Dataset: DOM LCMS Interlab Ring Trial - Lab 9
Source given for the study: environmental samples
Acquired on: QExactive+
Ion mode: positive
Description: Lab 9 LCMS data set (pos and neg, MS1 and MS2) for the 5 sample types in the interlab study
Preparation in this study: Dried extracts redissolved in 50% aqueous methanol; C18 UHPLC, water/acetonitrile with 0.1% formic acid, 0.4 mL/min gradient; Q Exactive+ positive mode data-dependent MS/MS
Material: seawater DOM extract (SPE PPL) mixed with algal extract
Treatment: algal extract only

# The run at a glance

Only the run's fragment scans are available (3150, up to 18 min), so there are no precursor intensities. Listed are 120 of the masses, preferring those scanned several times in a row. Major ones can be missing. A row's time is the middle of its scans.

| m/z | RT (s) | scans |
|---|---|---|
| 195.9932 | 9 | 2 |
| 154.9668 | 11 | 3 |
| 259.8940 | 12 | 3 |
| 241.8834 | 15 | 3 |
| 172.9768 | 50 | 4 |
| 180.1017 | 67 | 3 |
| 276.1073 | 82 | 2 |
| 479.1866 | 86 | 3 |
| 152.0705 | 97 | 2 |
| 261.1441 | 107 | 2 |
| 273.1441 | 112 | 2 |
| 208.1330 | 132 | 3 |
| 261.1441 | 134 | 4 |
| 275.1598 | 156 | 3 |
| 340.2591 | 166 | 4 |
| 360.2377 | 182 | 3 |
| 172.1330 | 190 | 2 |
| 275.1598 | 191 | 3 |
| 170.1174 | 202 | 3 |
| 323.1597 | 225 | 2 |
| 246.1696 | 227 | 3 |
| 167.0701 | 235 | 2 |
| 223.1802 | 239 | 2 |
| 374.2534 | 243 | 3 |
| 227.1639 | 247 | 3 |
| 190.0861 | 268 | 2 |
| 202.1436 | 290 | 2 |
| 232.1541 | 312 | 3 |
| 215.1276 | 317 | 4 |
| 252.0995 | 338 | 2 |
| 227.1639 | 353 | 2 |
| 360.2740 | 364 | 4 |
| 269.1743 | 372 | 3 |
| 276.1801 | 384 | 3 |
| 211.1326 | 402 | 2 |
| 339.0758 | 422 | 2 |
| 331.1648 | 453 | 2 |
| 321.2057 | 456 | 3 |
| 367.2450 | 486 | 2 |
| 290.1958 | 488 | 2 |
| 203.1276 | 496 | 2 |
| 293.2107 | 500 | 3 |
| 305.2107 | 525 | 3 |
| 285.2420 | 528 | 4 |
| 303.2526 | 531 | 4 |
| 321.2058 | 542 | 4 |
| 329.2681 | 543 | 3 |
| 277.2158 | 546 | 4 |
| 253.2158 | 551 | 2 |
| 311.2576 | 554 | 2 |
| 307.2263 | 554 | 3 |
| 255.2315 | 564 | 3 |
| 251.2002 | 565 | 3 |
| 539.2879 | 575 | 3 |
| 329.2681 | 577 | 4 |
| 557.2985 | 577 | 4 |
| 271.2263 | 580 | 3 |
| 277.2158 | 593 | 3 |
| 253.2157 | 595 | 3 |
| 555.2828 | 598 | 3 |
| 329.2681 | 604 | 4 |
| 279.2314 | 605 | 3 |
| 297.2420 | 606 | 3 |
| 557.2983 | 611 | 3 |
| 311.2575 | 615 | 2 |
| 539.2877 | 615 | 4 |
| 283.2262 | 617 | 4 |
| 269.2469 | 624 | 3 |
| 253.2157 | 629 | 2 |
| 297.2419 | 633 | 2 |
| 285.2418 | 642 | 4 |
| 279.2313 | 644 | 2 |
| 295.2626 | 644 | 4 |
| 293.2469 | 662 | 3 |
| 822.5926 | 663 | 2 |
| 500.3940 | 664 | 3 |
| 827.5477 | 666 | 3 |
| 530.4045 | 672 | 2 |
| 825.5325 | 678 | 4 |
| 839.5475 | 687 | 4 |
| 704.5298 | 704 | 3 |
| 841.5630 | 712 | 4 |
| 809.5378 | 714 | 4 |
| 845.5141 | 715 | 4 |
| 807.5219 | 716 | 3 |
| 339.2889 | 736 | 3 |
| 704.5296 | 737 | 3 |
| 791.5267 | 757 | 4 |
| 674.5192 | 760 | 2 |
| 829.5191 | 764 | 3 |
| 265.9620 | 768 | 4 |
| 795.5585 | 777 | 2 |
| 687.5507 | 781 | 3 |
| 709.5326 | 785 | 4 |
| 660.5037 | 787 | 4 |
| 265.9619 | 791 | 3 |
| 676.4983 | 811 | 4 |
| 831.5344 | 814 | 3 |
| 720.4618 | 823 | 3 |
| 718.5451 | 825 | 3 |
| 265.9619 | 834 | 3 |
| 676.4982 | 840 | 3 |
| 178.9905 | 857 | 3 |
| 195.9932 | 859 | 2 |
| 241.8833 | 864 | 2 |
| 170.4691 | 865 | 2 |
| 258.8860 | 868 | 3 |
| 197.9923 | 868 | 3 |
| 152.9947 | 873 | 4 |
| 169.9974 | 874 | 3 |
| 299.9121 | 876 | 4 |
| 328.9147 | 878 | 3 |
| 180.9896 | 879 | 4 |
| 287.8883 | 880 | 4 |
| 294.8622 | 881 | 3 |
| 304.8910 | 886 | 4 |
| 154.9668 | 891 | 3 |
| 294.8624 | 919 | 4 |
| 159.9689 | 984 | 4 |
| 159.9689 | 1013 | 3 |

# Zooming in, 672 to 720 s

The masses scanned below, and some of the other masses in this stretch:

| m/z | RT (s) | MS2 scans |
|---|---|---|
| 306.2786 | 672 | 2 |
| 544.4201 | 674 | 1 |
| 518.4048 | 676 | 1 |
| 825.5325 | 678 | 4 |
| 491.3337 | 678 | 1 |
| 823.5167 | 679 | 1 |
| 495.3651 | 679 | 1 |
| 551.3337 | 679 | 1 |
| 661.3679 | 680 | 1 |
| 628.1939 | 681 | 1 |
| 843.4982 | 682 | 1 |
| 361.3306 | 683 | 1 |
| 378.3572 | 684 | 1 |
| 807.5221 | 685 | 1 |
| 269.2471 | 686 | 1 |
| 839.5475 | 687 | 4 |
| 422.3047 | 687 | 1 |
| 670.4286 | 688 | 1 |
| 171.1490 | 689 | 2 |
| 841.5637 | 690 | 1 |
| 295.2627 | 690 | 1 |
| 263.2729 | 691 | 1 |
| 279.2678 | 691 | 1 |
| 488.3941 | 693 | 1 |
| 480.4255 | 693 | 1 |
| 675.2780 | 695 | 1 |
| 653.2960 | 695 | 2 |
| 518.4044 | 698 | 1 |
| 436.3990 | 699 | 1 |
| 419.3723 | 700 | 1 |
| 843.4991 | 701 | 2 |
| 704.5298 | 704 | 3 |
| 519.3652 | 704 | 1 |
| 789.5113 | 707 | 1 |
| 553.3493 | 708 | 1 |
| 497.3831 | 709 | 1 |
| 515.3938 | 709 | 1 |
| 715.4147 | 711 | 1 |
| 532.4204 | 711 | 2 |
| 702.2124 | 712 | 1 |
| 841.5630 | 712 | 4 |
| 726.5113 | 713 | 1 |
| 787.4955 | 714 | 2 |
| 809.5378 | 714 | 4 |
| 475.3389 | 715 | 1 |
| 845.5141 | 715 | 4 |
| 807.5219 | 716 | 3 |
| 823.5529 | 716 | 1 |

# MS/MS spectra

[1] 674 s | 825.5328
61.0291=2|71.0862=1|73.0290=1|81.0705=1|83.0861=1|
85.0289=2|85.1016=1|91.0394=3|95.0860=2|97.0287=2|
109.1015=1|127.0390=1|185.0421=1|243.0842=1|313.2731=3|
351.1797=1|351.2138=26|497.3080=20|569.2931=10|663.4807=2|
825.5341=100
Low-mass fragments fit 97.0287 C5H5O2+, 95.0860 C7H11+, 91.0394 C3H7O3+, 85.0289 C4H5O2+.

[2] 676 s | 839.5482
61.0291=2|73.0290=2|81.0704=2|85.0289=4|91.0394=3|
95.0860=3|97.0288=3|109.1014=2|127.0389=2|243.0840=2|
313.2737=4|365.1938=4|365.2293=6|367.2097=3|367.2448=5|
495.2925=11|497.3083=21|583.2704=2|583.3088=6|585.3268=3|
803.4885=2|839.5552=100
Low-mass fragments fit 127.0389 C6H7O3+, 109.1014 C8H13+, 97.0288 C5H5O2+, 95.0860 C7H11+, 91.0394 C3H7O3+, 85.0289 C4H5O2+, 81.0704 C6H9+, 73.0290 C3H5O2+.

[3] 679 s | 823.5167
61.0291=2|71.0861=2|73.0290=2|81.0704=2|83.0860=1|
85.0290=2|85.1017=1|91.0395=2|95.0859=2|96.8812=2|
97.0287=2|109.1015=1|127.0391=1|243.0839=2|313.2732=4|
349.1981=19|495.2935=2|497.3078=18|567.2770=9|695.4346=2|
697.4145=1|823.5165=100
Tentative composition C43H76NaO13+. This ion alone may not settle the call. Estimated probability 0.72.
Peak formulas, by exact mass:
- 61.0291 C2H5O2+
- 71.0861 C5H11+
- 73.0290 C3H5O2+
- 81.0704 C6H9+
- 83.0860 C6H11+
- 85.0290 C4H5O2+
- 85.1017 C6H13+
- 91.0395 C3H7O3+
- 95.0859 C7H11+
- 97.0287 C5H5O2+
- 109.1015 C8H13+
- 127.0391 C6H7O3+
- 243.0839 C9H16NaO6+
- 349.1981 C18H30NaO5+
- 495.2935 C25H44NaO8+
- 497.3078 C25H46NaO8+
- 567.2770 C27H44NaO11+
- 695.4346 C36H64NaO11+
- 697.4145 C35H62NaO12+
- 823.5165 precursor

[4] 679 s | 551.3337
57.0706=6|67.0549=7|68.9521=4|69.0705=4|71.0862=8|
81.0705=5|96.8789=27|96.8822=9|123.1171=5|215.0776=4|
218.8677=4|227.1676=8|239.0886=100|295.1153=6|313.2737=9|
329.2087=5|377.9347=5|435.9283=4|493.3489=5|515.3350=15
Composition C29H52KO7+; not identified further. This ion alone may not settle the call.

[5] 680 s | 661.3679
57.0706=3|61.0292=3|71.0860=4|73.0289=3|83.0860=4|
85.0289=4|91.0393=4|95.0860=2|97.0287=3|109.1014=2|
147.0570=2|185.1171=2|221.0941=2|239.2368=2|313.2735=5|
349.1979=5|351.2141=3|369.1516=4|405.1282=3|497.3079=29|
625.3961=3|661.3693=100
Low-mass fragments fit 109.1014 C8H13+, 97.0287 C5H5O2+, 95.0860 C7H11+, 91.0393 C3H7O3+, 85.0289 C4H5O2+, 83.0860 C6H11+, 73.0289 C3H5O2+, 71.0860 C5H11+.

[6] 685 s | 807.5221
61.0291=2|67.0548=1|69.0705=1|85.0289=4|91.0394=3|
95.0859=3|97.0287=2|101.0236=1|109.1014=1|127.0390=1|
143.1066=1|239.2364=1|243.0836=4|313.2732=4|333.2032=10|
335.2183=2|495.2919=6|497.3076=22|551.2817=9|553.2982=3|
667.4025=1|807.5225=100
Tentative composition C43H76NaO12+.

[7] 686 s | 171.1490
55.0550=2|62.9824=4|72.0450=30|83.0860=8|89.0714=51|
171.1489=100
Ion C9H19N2O+, likely [M+H]+ of C9H18N2O; structure open. Estimated probability 0.90.
Candidates for C9H18N2O [M+H]+, with the chance of each:
- 0.28 3-Cyclohexyl-1,1-dimethylurea, CN(C)C(=O)NC1CCCCC1
- 0.72 other
Peak formulas, by exact mass:
- 55.0550 C4H7+
- 72.0450 C3H6NO+
- 83.0860 C6H11+
- 89.0714 C3H9N2O+
- 171.1489 precursor

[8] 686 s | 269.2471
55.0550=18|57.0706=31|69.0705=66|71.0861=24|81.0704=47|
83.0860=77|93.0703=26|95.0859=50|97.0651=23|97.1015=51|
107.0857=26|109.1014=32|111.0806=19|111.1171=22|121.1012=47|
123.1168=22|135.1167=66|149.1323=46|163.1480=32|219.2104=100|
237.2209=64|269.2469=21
Composition C17H33O2+; not identified further. Estimated probability 1.00. Class: Fatty Acyls.
Candidates for C17H34O3 [M+H-H2O]+, with the chance of each:
- 0.07 methyl 7-hydroxyhexadecanoate, CCCCCCCCCC(O)CCCCCC(=O)OC
- 0.07 methyl 10-hydroxyhexadecanoate, CCCCCCC(O)CCCCCCCCC(=O)OC
- 0.06 methyl 8-hydroxyhexadecanoate, CCCCCCCCC(O)CCCCCCC(=O)OC
- 0.05 methyl 6-hydroxyhexadecanoate, CCCCCCCCCCC(O)CCCCC(=O)OC
- 0.03 methyl 9-hydroxyhexadecanoate, CCCCCCCC(O)CCCCCCCC(=O)OC
- 0.72 other
Peak formulas, by exact mass:
- 55.0550 C4H7+
- 57.0706 C4H9+
- 69.0705 C5H9+
- 71.0861 C5H11+
- 81.0704 C6H9+
- 83.0860 C6H11+
- 93.0703 C7H9+
- 95.0859 C7H11+
- 97.0651 C6H9O+
- 97.1015 C7H13+
- 107.0857 C8H11+
- 109.1014 C8H13+
- 111.0806 C7H11O+
- 111.1171 C8H15+
- 121.1012 C9H13+
- 123.1168 C9H15+
- 135.1167 C10H15+
- 219.2104 C16H27+
- 237.2209 C16H29O+
- 269.2469 precursor

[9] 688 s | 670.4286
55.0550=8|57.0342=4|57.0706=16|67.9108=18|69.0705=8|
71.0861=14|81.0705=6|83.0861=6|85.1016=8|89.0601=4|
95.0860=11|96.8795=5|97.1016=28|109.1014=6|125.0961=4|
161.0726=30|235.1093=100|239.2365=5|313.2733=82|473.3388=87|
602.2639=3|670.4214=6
Low-mass fragments fit 109.1014 C8H13+, 97.1016 C7H13+, 95.0860 C7H11+, 85.1016 C6H13+, 83.0861 C6H11+, 81.0705 C6H9+.

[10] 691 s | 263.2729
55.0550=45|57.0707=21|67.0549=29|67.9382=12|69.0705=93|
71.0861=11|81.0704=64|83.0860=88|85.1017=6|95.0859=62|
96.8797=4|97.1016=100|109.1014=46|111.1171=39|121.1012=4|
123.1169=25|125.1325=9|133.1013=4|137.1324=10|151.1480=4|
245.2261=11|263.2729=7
Composition C19H35+; not identified further. Estimated probability 1.00.
Peak formulas, by exact mass:
- 55.0550 C4H7+
- 57.0707 C4H9+
- 67.0549 C5H7+
- 69.0705 C5H9+
- 71.0861 C5H11+
- 81.0704 C6H9+
- 83.0860 C6H11+
- 85.1017 C6H13+
- 95.0859 C7H11+
- 97.1016 C7H13+
- 109.1014 C8H13+
- 111.1171 C8H15+
- 121.1012 C9H13+
- 123.1169 C9H15+
- 125.1325 C9H17+
- 137.1324 C10H17+
- 151.1480 C11H19+
- 263.2729 precursor

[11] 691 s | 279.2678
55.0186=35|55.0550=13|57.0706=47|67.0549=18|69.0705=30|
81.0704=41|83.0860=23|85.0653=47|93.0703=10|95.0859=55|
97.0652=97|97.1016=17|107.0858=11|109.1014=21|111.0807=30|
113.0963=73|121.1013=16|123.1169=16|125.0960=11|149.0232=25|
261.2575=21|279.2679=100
Composition C19H35O+; not identified further. Estimated probability 1.00.
Peak formulas, by exact mass:
- 55.0186 C3H3O+
- 55.0550 C4H7+
- 57.0706 C4H9+
- 67.0549 C5H7+
- 69.0705 C5H9+
- 81.0704 C6H9+
- 83.0860 C6H11+
- 85.0653 C5H9O+
- 93.0703 C7H9+
- 95.0859 C7H11+
- 97.0652 C6H9O+
- 97.1016 C7H13+
- 107.0858 C8H11+
- 109.1014 C8H13+
- 111.0807 C7H11O+
- 113.0963 C7H13O+
- 121.1013 C9H13+
- 123.1169 C9H15+
- 125.0960 C8H13O+
- 261.2575 C19H33+
- 279.2679 precursor

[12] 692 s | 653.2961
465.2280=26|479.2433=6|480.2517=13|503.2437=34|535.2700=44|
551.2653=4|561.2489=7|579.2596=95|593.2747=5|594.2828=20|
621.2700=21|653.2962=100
Ion C37H41N4O7+, likely [M+H]+ of C37H40N4O7; structure open. Estimated probability 0.96.
Candidates for C37H40N4O7 [M+H]+, with the chance of each:
- 0.30 C=Cc1c(C)c2cc3nc(c4c5nc(cc6[nH]c(cc1[nH]2)c(C)c6CC)C(C)=C5C(=O)OC4(OC)C(=O)OC)C(CCC(=O)OC)C3C
- 0.24 C=Cc1c2[nH]c(c1C)C=C1N=C(C(=C(O)C(=O)OC)C3=NC(=CC4=NC(=C2)C(C)=C4CC)C(C)=C3C(=O)OC)C(CCC(=O)OC)C1C
- 0.03 CCC1=C(C=O)c2cc3[nH]c(cc4nc(c5c6[nH]c(cc1n2)c(C)c6C(=O)C5(OC)C(=O)OC)C(CCC(=O)OC)C4C)c(C)c3CC (in silico)
- 0.43 other
Peak formulas, by exact mass:
- 479.2433 C29H35O6+
- 551.2653 C33H35N4O4+
- 561.2489 C34H33N4O4+
- 579.2596 C34H35N4O5+
- 621.2700 C36H37N4O6+
- 653.2962 precursor

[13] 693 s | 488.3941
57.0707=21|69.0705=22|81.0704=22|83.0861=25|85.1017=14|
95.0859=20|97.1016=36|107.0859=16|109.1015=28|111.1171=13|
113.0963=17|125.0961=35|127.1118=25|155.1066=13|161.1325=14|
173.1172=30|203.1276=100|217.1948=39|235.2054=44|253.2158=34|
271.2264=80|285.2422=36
Ion C27H54NO6+, likely [M+NH4]+ of C27H50O6; structure open. Estimated probability 0.93.
Peak formulas, by exact mass:
- 57.0707 C4H9+
- 69.0705 C5H9+
- 81.0704 C6H9+
- 83.0861 C6H11+
- 85.1017 C6H13+
- 95.0859 C7H11+
- 97.1016 C7H13+
- 107.0859 C8H11+
- 109.1015 C8H13+
- 111.1171 C8H15+
- 113.0963 C7H13O+
- 125.0961 C8H13O+
- 127.1118 C8H15O+
- 155.1066 C9H15O2+
- 161.1325 C12H17+
- 173.1172 C9H17O3+
- 203.1276 C10H19O4+
- 217.1948 C16H25+
- 235.2054 C16H27O+
- 253.2158 C16H29O2+
- 271.2264 C16H31O3+
- 285.2422 C17H33O3+

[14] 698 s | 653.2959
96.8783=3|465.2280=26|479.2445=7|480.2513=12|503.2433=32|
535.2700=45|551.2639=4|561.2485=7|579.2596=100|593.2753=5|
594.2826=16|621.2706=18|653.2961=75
Ion C37H41N4O7+, likely [M+H]+ of C37H40N4O7; structure open. Estimated probability 0.96. Class: Tetrapyrroles and derivatives.
Candidates for C37H40N4O7 [M+H]+, with the chance of each:
- 0.30 C=Cc1c(C)c2cc3nc(c4c5nc(cc6[nH]c(cc1[nH]2)c(C)c6CC)C(C)=C5C(=O)OC4(OC)C(=O)OC)C(CCC(=O)OC)C3C
- 0.24 C=Cc1c2[nH]c(c1C)C=C1N=C(C(=C(O)C(=O)OC)C3=NC(=CC4=NC(=C2)C(C)=C4CC)C(C)=C3C(=O)OC)C(CCC(=O)OC)C1C
- 0.03 CCC1=C(C=O)c2cc3[nH]c(cc4nc(c5c6[nH]c(cc1n2)c(C)c6C(=O)C5(OC)C(=O)OC)C(CCC(=O)OC)C4C)c(C)c3CC (in silico)
- 0.43 other
Peak formulas, by exact mass:
- 503.2433 C31H35O6+
- 579.2596 C34H35N4O5+
- 593.2753 C35H37N4O5+
- 621.2706 C36H37N4O6+
- 653.2961 precursor

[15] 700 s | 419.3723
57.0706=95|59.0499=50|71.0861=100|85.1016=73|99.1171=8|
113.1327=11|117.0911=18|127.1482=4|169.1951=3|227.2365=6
Tentatively CCCCCCCCCCCCOCC(C)OCC(C)OCC(C)OCC(C)O or a related isomer (C24H50O5, [M+H]+). Estimated probability 0.54. Class: Organooxygen compounds.
Peak formulas, by exact mass:
- 57.0706 C4H9+
- 59.0499 C3H7O+
- 71.0861 C5H11+
- 85.1016 C6H13+
- 99.1171 C7H15+
- 113.1327 C8H17+
- 117.0911 C6H13O2+
- 227.2365 C15H31O+

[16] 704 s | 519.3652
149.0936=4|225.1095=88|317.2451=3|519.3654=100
Ion C29H52NaO6+, likely [M+Na]+ of C29H52O6; structure open. Estimated probability 0.95. Class: Fatty Acyls.
Peak formulas, by exact mass:
- 149.0936 C8H14NaO+
- 225.1095 C10H18NaO4+
- 519.3654 precursor

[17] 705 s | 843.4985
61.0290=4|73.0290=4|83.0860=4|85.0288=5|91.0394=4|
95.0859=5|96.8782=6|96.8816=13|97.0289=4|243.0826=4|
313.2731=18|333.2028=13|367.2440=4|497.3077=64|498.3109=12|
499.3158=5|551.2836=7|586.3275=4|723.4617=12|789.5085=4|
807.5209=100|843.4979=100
Low-mass fragments fit 95.0859 C7H11+, 85.0288 C4H5O2+.

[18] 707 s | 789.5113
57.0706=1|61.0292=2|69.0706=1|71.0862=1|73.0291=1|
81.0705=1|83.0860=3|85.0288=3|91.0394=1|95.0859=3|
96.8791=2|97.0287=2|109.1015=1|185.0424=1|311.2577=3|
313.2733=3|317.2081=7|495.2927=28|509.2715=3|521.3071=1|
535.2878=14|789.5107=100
Low-mass fragments fit 109.1015 C8H13+, 97.0287 C5H5O2+, 95.0859 C7H11+, 85.0288 C4H5O2+, 83.0860 C6H11+, 81.0705 C6H9+.

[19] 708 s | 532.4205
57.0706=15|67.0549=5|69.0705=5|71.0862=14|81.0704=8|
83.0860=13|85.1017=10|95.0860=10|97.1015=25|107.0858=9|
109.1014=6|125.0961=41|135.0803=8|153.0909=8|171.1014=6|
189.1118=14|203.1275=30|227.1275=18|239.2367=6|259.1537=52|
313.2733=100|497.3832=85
Ion C29H58NO7+, likely [M+NH4]+ of C29H54O7; structure open. Estimated probability 1.00. Class: Glycerolipids.
Candidates for C29H54O7 [M+NH4]+, with the chance of each:
- 0.05 CCCCCCCCCCCCCCCC(=O)OCC(CO)OC(=O)CCCCCCCC(=O)OC (in silico)
- 0.05 CCCCCCCCCCCCCCCC(=O)OC(CO)COC(=O)CCCCCCCC(=O)OC (in silico)
- 0.90 other
Peak formulas, by exact mass:
- 57.0706 C4H9+
- 67.0549 C5H7+
- 69.0705 C5H9+
- 71.0862 C5H11+
- 81.0704 C6H9+
- 83.0860 C6H11+
- 85.1017 C6H13+
- 95.0860 C7H11+
- 97.1015 C7H13+
- 107.0858 C8H11+
- 109.1014 C8H13+
- 125.0961 C8H13O+
- 135.0803 C9H11O+
- 153.0909 C9H13O2+
- 171.1014 C9H15O3+
- 189.1118 C9H17O4+
- 203.1275 C10H19O4+
- 227.1275 C12H19O4+
- 239.2367 C16H31O+
- 259.1537 C13H23O5+
- 313.2733 C19H37O3+
- 497.3832 C29H53O6+

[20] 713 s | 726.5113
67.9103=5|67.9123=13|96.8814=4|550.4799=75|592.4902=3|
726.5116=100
Ion C38H73NNaO10+, likely [M+Na]+ of C38H73NO10; structure open. This ion alone may not settle the call. Estimated probability 0.91.
Peak formulas, by exact mass:
- 550.4799 C32H65NNaO4+
- 726.5116 precursor

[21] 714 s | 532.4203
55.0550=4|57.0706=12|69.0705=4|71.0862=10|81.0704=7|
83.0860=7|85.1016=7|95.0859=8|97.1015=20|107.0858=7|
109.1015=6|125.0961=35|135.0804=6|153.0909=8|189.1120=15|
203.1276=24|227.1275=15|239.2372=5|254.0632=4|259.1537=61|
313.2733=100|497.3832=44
Ion C29H58NO7+, likely [M+NH4]+ of C29H54O7; structure open. Estimated probability 1.00. Class: Glycerolipids.
Candidates for C29H54O7 [M+NH4]+, with the chance of each:
- 0.05 CCCCCCCCCCCCCCCC(=O)OCC(CO)OC(=O)CCCCCCCC(=O)OC (in silico)
- 0.05 CCCCCCCCCCCCCCCC(=O)OC(CO)COC(=O)CCCCCCCC(=O)OC (in silico)
- 0.90 other
Peak formulas, by exact mass:
- 55.0550 C4H7+
- 57.0706 C4H9+
- 69.0705 C5H9+
- 71.0862 C5H11+
- 81.0704 C6H9+
- 83.0860 C6H11+
- 85.1016 C6H13+
- 95.0859 C7H11+
- 97.1015 C7H13+
- 107.0858 C8H11+
- 109.1015 C8H13+
- 125.0961 C8H13O+
- 135.0804 C9H11O+
- 153.0909 C9H13O2+
- 189.1120 C9H17O4+
- 203.1276 C10H19O4+
- 227.1275 C12H19O4+
- 239.2372 C16H31O+
- 259.1537 C13H23O5+
- 313.2733 C19H37O3+
- 497.3832 C29H53O6+

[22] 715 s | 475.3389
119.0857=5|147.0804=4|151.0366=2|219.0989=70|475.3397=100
Tentative composition C27H48NaO5+. Estimated probability 0.81.
Peak formulas, by exact mass:
- 119.0857 C9H11+
- 147.0804 C10H11O+
- 219.0989 C11H16NaO3+
- 475.3397 precursor

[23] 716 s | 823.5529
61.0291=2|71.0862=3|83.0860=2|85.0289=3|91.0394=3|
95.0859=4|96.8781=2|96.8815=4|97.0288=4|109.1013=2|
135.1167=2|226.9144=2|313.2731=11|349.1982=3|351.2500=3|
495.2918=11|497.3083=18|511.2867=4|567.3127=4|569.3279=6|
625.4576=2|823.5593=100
Tentative composition C44H80NaO12+. This ion alone may not settle the call.

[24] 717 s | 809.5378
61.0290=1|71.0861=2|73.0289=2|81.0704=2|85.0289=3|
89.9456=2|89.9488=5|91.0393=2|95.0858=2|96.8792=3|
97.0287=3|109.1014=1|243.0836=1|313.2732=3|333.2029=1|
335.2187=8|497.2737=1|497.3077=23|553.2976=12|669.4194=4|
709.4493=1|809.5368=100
Low-mass fragments fit 109.1014 C8H13+, 97.0287 C5H5O2+, 95.0858 C7H11+, 91.0393 C3H7O3+, 85.0289 C4H5O2+, 81.0704 C6H9+, 73.0289 C3H5O2+, 71.0861 C5H11+.

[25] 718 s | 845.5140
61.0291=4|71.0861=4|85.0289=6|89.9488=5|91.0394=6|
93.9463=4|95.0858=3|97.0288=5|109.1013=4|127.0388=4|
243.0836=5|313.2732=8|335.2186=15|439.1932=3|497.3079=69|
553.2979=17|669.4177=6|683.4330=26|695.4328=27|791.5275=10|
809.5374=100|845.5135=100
Low-mass fragments fit 97.0288 C5H5O2+, 91.0394 C3H7O3+, 85.0289 C4H5O2+.

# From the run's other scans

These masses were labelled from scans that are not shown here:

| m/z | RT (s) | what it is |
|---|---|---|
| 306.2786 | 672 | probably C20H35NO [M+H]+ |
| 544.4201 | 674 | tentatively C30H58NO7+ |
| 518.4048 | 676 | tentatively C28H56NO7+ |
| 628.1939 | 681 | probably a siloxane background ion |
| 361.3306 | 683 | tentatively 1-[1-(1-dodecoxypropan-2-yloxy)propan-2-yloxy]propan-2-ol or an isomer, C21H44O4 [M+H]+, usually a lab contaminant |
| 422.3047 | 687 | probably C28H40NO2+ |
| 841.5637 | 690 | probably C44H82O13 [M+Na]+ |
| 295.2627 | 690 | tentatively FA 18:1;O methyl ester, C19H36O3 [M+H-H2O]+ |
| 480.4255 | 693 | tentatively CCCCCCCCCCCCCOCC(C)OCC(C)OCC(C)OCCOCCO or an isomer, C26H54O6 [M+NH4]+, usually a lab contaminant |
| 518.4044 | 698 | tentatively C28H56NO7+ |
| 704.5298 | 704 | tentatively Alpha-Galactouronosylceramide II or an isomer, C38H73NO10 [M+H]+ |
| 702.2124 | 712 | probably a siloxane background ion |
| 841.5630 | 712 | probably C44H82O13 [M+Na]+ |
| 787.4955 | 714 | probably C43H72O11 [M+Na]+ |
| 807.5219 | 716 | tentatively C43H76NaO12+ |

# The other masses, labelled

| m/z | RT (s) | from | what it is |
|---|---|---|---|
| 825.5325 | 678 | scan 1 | no label |
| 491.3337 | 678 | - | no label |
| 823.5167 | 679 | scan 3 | tentatively C43H76NaO13+ |
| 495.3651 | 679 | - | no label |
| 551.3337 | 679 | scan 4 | probably C29H52KO7+ |
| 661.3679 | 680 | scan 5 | no label |
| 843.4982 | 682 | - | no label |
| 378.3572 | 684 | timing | probably [M+NH4]+ of the molecule that gives 361.3306 (C21H44O4), usually a lab contaminant |
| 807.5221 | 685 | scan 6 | tentatively C43H76NaO12+ |
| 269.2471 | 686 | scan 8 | C17H33O2+ |
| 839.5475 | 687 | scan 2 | no label |
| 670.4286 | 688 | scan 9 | no label |
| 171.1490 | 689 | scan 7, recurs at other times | probably C9H18N2O [M+H]+ (perhaps background, or a peak's tail) |
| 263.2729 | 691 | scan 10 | C19H35+ |
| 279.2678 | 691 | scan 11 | C19H35O+ |
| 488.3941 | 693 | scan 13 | probably C27H50O6 [M+NH4]+ |
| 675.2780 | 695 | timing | probably [M+Na]+ of the molecule that gives 653.2960 (C37H40N4O7) |
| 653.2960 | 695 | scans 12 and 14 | probably C37H40N4O7 [M+H]+ |
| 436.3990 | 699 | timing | probably [M+NH4]+ of the molecule that gives 419.3723 (tentatively CCCCCCCCCCCCOCC(C)OCC(C)OCC(C)OCC(C)O or an isomer), usually a lab contaminant |
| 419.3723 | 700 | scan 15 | tentatively CCCCCCCCCCCCOCC(C)OCC(C)OCC(C)OCC(C)O or an isomer, C24H50O5 [M+H]+, usually a lab contaminant |
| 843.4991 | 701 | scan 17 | no label |
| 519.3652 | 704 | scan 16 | probably C29H52O6 [M+Na]+ |
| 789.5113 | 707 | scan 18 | no label |
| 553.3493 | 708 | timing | probably [M+K]+ of the molecule that gives 532.4204 (C29H54O7) |
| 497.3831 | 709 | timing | probably [M+H]+ of the molecule that gives 519.3652 (C29H52O6) |
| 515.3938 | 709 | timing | probably [M+H]+ of the molecule that gives 532.4204 (C29H54O7) |
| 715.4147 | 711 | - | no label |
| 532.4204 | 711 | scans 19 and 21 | probably C29H54O7 [M+NH4]+ |
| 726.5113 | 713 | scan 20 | probably C38H73NO10 [M+Na]+ |
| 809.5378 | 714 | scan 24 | no label |
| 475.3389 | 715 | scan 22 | tentatively C27H48NaO5+ |
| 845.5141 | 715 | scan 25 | no label |
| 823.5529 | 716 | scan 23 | tentatively C44H80NaO12+ |

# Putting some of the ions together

- At 683 s, 2 masses probably come from one molecule, tentatively 1-[1-(1-dodecoxypropan-2-yloxy)propan-2-yloxy]propan-2-ol or an isomer (C21H44O4), usually a lab contaminant: 361.3306 [M+H]+ and 378.3572 [M+NH4]+.
- At 695 s, 2 masses probably come from one molecule, C37H40N4O7: 653.2960 [M+H]+ and 675.2780 [M+Na]+.
- At 700 s, 2 masses probably come from one molecule, tentatively CCCCCCCCCCCCOCC(C)OCC(C)OCC(C)OCC(C)O or an isomer (C24H50O5), usually a lab contaminant: 419.3723 [M+H]+ and 436.3990 [M+NH4]+.
- At 704 s, 2 masses probably come from one molecule, C29H52O6: 519.3652 [M+Na]+ and 497.3831 [M+H]+.
- At 711 s, 3 masses probably come from one molecule, C29H54O7: 532.4204 [M+NH4]+, 515.3938 [M+H]+ and 553.3493 [M+K]+.